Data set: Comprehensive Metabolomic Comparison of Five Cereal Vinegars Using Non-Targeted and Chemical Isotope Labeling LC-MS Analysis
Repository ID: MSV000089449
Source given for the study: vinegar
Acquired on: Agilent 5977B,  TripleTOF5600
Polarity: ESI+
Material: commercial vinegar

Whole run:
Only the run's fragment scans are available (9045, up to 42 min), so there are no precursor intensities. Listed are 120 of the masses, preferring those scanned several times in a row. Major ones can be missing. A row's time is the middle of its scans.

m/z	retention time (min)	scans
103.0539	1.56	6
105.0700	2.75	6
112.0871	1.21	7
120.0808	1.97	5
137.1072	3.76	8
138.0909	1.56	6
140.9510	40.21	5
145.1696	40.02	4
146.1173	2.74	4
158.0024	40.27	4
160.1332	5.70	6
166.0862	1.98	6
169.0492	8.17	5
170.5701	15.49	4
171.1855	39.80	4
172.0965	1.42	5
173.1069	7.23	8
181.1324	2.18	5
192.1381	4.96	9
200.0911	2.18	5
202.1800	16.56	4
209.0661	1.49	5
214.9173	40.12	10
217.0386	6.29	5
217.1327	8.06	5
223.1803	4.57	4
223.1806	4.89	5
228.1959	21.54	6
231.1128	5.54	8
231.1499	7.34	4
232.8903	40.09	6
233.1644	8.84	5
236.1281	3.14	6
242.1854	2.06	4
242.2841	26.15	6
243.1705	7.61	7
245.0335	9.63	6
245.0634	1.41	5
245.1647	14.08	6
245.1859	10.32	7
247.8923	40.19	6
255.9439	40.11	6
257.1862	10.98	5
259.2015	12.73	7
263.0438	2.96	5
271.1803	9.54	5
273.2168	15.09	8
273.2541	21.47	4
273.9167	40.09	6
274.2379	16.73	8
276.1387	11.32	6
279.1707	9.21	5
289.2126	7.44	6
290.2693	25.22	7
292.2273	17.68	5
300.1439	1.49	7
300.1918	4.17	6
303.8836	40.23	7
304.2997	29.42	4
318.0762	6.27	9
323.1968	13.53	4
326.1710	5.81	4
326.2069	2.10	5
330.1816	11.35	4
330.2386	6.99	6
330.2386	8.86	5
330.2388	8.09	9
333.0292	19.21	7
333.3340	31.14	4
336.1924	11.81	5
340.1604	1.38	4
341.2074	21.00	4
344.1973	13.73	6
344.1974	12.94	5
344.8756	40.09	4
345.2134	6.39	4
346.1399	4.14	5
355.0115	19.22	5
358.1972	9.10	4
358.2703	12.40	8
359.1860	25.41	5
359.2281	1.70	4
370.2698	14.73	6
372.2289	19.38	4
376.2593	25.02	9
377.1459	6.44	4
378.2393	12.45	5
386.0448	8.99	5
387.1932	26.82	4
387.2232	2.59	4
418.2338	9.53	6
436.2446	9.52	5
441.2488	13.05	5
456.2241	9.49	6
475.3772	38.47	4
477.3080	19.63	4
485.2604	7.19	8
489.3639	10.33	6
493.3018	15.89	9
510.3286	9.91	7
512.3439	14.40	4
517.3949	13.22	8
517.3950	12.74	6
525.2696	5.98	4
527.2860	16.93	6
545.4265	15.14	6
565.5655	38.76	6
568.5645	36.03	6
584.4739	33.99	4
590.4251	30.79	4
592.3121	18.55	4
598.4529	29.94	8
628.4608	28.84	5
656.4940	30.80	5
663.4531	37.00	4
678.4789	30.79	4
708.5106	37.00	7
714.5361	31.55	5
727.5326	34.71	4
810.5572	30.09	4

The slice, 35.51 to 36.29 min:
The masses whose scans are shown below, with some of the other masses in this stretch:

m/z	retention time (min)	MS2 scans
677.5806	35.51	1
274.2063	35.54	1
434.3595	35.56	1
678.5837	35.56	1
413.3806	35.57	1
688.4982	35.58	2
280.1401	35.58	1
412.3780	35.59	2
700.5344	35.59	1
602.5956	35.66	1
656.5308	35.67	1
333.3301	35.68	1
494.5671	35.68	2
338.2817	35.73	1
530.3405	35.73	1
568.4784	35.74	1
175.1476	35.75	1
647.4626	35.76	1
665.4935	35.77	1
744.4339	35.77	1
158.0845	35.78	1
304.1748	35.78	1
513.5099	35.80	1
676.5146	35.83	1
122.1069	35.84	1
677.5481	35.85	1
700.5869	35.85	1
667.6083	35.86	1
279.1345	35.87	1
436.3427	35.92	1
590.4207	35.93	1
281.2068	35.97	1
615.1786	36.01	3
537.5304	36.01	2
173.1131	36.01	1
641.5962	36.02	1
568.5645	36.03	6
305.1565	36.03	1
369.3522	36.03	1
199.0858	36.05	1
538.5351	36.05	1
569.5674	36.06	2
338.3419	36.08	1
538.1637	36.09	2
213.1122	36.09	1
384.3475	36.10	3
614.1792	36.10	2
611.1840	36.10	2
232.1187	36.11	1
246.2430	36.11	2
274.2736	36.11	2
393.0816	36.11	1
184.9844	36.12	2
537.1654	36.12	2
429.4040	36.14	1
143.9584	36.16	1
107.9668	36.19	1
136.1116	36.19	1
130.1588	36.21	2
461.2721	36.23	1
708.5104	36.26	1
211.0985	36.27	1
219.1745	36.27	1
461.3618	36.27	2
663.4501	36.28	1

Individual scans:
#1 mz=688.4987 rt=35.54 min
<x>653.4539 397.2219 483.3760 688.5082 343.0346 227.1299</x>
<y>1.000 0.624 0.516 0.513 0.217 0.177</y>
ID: The ion is C37H70NO10+. A better scan would help confirm this.

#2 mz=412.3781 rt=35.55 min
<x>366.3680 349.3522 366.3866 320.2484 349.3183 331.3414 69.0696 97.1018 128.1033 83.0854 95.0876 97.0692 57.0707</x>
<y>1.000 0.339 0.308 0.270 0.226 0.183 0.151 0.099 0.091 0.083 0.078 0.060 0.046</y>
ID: Fragments with one fitting formula: 97.1018 C7H13+, 83.0854 C6H11+, 69.0696 C5H9+.

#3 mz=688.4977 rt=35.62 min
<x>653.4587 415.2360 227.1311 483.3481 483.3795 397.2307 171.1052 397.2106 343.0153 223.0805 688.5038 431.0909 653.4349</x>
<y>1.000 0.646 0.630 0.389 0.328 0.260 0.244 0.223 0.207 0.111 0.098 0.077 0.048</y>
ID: The ion is C37H70NO10+. Likely class: Glycerolipids. A better scan would help confirm this.
Fragment ions: 171.1052 C12H13N+•; 223.0805 C8H15O7+; 227.1311 C15H17NO+•; 415.2360 C21H35O8+; 653.4587 C37H65O9+ (H2O + NH3 lost); 688.5038 precursor

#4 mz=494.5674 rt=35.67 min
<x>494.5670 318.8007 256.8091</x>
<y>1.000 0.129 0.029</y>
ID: Ion formula probably C34H72N+. A better scan would help confirm this.

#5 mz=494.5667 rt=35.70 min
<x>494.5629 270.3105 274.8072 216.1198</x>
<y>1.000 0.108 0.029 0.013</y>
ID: Tentatively Dihexadecyldimethylammonium, CCCCCCCCCCCCCCCC[N+](C)(C)CCCCCCCCCCCCCCCC or a related isomer (C34H72N, [M]+).

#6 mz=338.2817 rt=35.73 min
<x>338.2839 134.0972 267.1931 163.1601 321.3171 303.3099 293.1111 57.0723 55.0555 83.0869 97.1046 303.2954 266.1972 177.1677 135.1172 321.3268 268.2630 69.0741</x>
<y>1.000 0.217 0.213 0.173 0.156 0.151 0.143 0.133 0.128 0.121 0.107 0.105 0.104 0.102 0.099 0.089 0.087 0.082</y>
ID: Fragments with one fitting formula: 135.1172 C10H15+, 134.0972 C9H12N+.

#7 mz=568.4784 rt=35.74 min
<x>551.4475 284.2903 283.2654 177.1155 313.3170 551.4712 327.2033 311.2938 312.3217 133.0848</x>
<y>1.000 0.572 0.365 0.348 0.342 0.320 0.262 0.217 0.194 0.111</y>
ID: Ion formula probably C30H66NO8+. The call may need more than this one scan.

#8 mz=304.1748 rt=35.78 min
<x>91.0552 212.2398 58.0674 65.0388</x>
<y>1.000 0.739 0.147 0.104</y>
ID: Ion formula probably C14H26NO6+.
Ranked candidates for C14H22O6 [M+NH4]+: C=C(C)C(=O)OCCOCCOCCOC(=O)C(=C)C 39%; other 61%
Fragment ions: 65.0388 C5H5+; 91.0552 C7H7+

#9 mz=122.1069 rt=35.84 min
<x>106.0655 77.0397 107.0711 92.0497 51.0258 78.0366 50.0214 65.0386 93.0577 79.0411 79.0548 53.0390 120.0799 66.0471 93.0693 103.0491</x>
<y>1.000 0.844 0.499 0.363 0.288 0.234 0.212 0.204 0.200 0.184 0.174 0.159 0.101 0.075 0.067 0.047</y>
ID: Unknown.

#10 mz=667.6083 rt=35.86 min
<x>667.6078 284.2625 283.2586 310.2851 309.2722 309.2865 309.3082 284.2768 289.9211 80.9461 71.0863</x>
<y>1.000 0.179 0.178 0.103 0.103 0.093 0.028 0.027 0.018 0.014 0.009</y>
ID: Ion formula probably C41H80NO5+. The selected precursor is its M+1 isotope peak.

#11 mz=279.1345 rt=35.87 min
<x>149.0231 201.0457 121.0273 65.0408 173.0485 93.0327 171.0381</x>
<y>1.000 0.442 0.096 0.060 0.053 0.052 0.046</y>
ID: Ion formula probably C14H19N2O4+.
Fragment ions: 93.0327 C6H5O+; 149.0231 C8H5O3+

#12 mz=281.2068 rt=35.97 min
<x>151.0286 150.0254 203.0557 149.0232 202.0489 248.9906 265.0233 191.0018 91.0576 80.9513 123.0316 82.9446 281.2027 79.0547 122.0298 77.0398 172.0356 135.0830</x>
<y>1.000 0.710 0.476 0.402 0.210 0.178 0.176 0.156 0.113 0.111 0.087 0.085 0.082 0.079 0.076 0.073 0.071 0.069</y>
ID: Fragments with one fitting formula: 79.0547 C6H7+, 77.0398 C6H5+.

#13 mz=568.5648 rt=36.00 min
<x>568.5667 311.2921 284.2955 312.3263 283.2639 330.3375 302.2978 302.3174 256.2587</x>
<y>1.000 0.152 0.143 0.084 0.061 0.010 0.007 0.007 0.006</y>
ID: The ion is C36H74NO3+. Likely class: Fatty Acyls.
Fragment ions: 283.2639 C18H35O2+; 284.2955 C18H38NO+; 312.3263 C20H42NO+; 330.3375 C20H44NO2+; 568.5667 precursor

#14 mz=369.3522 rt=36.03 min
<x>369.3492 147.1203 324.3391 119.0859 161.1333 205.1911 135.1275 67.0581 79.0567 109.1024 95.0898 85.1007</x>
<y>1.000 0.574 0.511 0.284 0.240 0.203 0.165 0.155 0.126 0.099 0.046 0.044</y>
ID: Fragments with one fitting formula: 161.1333 C12H17+, 119.0859 C9H11+, 109.1024 C8H13+, 85.1007 C6H13+.

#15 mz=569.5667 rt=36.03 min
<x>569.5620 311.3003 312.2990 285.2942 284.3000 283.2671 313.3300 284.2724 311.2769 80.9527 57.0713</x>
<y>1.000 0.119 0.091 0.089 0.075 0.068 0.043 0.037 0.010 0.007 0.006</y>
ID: Ion formula probably C36H74NO3+. The selected precursor is its M+1 isotope peak.

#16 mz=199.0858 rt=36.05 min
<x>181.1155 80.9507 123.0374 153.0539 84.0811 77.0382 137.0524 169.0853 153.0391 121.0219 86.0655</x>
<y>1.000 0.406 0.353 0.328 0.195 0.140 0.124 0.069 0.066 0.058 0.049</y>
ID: Fragments with one fitting formula: 84.0811 C5H10N+, 77.0382 C6H5+.

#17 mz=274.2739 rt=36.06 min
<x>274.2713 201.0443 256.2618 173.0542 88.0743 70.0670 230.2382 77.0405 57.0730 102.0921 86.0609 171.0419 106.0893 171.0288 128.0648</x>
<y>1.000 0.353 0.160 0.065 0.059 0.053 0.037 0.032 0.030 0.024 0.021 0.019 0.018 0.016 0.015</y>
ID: Fragments with one fitting formula: 102.0921 C5H12NO+.

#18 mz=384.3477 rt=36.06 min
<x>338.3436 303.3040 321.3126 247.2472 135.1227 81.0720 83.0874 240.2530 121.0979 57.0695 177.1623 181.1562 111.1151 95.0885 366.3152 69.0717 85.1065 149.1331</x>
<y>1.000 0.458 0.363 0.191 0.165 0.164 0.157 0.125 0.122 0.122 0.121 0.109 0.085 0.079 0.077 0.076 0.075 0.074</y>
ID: Ion C23H46NO3+, likely [M+H]+ of C23H45NO3; structure open.
Fragment ions: 57.0695 C4H9+; 149.1331 C11H17+; 303.3040 C22H39+; 338.3436 C22H44NO+ (CH2O2 lost)

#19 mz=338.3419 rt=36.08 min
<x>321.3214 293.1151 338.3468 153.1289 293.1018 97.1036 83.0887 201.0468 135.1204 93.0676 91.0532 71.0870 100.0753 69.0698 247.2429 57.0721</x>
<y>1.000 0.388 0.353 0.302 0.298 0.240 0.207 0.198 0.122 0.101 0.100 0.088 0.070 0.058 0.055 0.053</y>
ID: The ion is C22H44NO+. Much of the strong signal is not assigned to this ion.

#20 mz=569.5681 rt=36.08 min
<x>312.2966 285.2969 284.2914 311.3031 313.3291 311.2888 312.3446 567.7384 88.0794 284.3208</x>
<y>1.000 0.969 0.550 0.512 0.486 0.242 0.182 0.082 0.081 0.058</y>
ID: The ion is C36H74NO3+. The selected precursor is its M+1 isotope peak.

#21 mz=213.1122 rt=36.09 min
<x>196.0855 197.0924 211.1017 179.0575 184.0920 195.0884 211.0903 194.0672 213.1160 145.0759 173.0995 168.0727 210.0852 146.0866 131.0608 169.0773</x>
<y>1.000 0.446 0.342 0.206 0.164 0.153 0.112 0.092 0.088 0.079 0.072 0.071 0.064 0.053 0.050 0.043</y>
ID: Precursor loses NH3 to 196.0855. Fragments with one fitting formula: 145.0759 C9H9N2+.

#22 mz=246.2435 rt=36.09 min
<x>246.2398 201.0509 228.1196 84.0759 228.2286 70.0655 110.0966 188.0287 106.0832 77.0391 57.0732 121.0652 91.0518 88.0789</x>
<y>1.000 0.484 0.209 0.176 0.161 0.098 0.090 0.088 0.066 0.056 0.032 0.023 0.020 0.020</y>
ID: Unknown.

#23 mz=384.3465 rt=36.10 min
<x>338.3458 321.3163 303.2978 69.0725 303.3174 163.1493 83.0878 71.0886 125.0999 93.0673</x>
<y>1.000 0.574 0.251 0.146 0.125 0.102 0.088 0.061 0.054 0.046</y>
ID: The ion is C23H46NO3+. A better scan would help confirm this.

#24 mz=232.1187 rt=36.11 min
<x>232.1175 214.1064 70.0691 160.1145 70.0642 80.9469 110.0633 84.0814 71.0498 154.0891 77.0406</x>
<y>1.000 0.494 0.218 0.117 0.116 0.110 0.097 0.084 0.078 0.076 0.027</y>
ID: Ion formula probably C10H18NO5+.
Fragment ions: 70.0642 C4H8N+; 71.0498 C4H7O+; 84.0814 C5H10N+; 214.1064 C10H16NO4+ (H2O lost); 232.1175 precursor

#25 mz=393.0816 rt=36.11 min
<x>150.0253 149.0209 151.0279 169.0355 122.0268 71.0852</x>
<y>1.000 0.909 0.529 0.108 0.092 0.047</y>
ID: No confident match or formula.

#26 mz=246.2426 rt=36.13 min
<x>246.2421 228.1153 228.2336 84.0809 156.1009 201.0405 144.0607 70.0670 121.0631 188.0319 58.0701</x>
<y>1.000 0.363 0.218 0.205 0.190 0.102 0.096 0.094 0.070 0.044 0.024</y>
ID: The ion is C14H32NO2+.

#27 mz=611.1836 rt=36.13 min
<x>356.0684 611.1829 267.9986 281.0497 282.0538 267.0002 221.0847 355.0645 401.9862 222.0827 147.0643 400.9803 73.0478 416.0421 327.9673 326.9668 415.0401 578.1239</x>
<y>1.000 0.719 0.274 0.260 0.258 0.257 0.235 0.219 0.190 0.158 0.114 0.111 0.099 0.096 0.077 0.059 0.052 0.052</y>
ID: Likely siloxane background ion.

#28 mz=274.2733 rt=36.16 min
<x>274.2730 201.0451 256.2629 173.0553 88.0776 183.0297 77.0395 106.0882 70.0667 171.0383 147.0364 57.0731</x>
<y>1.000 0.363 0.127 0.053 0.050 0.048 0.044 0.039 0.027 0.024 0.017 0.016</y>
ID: The ion is C16H36NO2+.

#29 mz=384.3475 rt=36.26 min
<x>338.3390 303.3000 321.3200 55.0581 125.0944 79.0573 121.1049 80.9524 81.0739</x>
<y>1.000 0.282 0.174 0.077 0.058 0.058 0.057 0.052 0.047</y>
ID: Ion formula probably C23H46NO3+. A better scan would help confirm this.

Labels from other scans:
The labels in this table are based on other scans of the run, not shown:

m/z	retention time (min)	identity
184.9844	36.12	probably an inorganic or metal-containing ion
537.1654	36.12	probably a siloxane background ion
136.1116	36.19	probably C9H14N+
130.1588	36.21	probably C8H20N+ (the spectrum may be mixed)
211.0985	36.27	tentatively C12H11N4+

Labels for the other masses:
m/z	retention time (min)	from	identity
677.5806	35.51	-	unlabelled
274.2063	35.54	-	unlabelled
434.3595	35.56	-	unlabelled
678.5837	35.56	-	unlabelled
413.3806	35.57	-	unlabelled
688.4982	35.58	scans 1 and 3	probably C37H70NO10+
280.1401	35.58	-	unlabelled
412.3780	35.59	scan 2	unlabelled
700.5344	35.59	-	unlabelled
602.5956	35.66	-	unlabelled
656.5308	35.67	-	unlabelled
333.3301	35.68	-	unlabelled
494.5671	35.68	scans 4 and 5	tentatively Dihexadecyldimethylammonium or an isomer, C34H72N [M]+, usually a lab contaminant
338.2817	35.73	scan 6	unlabelled
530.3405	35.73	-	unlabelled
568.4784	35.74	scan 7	tentatively C30H66NO8+
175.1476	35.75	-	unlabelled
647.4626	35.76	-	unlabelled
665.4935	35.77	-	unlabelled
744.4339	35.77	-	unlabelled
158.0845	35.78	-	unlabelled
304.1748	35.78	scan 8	tentatively C14H26NO6+
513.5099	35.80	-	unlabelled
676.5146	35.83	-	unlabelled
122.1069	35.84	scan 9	unlabelled
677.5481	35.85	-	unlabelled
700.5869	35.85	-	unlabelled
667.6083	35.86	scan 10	perhaps an isotope peak of C41H80NO5+
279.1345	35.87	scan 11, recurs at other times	tentatively C14H19N2O4+ (perhaps background, or a peak's tail)
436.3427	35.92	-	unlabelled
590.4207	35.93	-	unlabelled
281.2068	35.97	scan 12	unlabelled
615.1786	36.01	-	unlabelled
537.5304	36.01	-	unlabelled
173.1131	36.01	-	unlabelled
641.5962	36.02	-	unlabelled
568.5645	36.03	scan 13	C36H74NO3+
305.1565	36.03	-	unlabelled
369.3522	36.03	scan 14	unlabelled
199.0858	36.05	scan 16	unlabelled
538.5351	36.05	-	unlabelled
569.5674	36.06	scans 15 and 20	perhaps an isotope peak of C36H74NO3+
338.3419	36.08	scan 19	probably C22H44NO+ (the spectrum may be mixed)
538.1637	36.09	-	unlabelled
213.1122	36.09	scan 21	unlabelled
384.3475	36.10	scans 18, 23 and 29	probably C23H45NO3 [M+H]+
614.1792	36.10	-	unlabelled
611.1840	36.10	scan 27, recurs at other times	probably a siloxane background ion (perhaps background, or a peak's tail)
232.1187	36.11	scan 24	tentatively C10H18NO5+
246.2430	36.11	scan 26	probably C14H32NO2+
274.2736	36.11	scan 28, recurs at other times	probably C16H36NO2+ (perhaps background, or a peak's tail)
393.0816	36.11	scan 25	unlabelled
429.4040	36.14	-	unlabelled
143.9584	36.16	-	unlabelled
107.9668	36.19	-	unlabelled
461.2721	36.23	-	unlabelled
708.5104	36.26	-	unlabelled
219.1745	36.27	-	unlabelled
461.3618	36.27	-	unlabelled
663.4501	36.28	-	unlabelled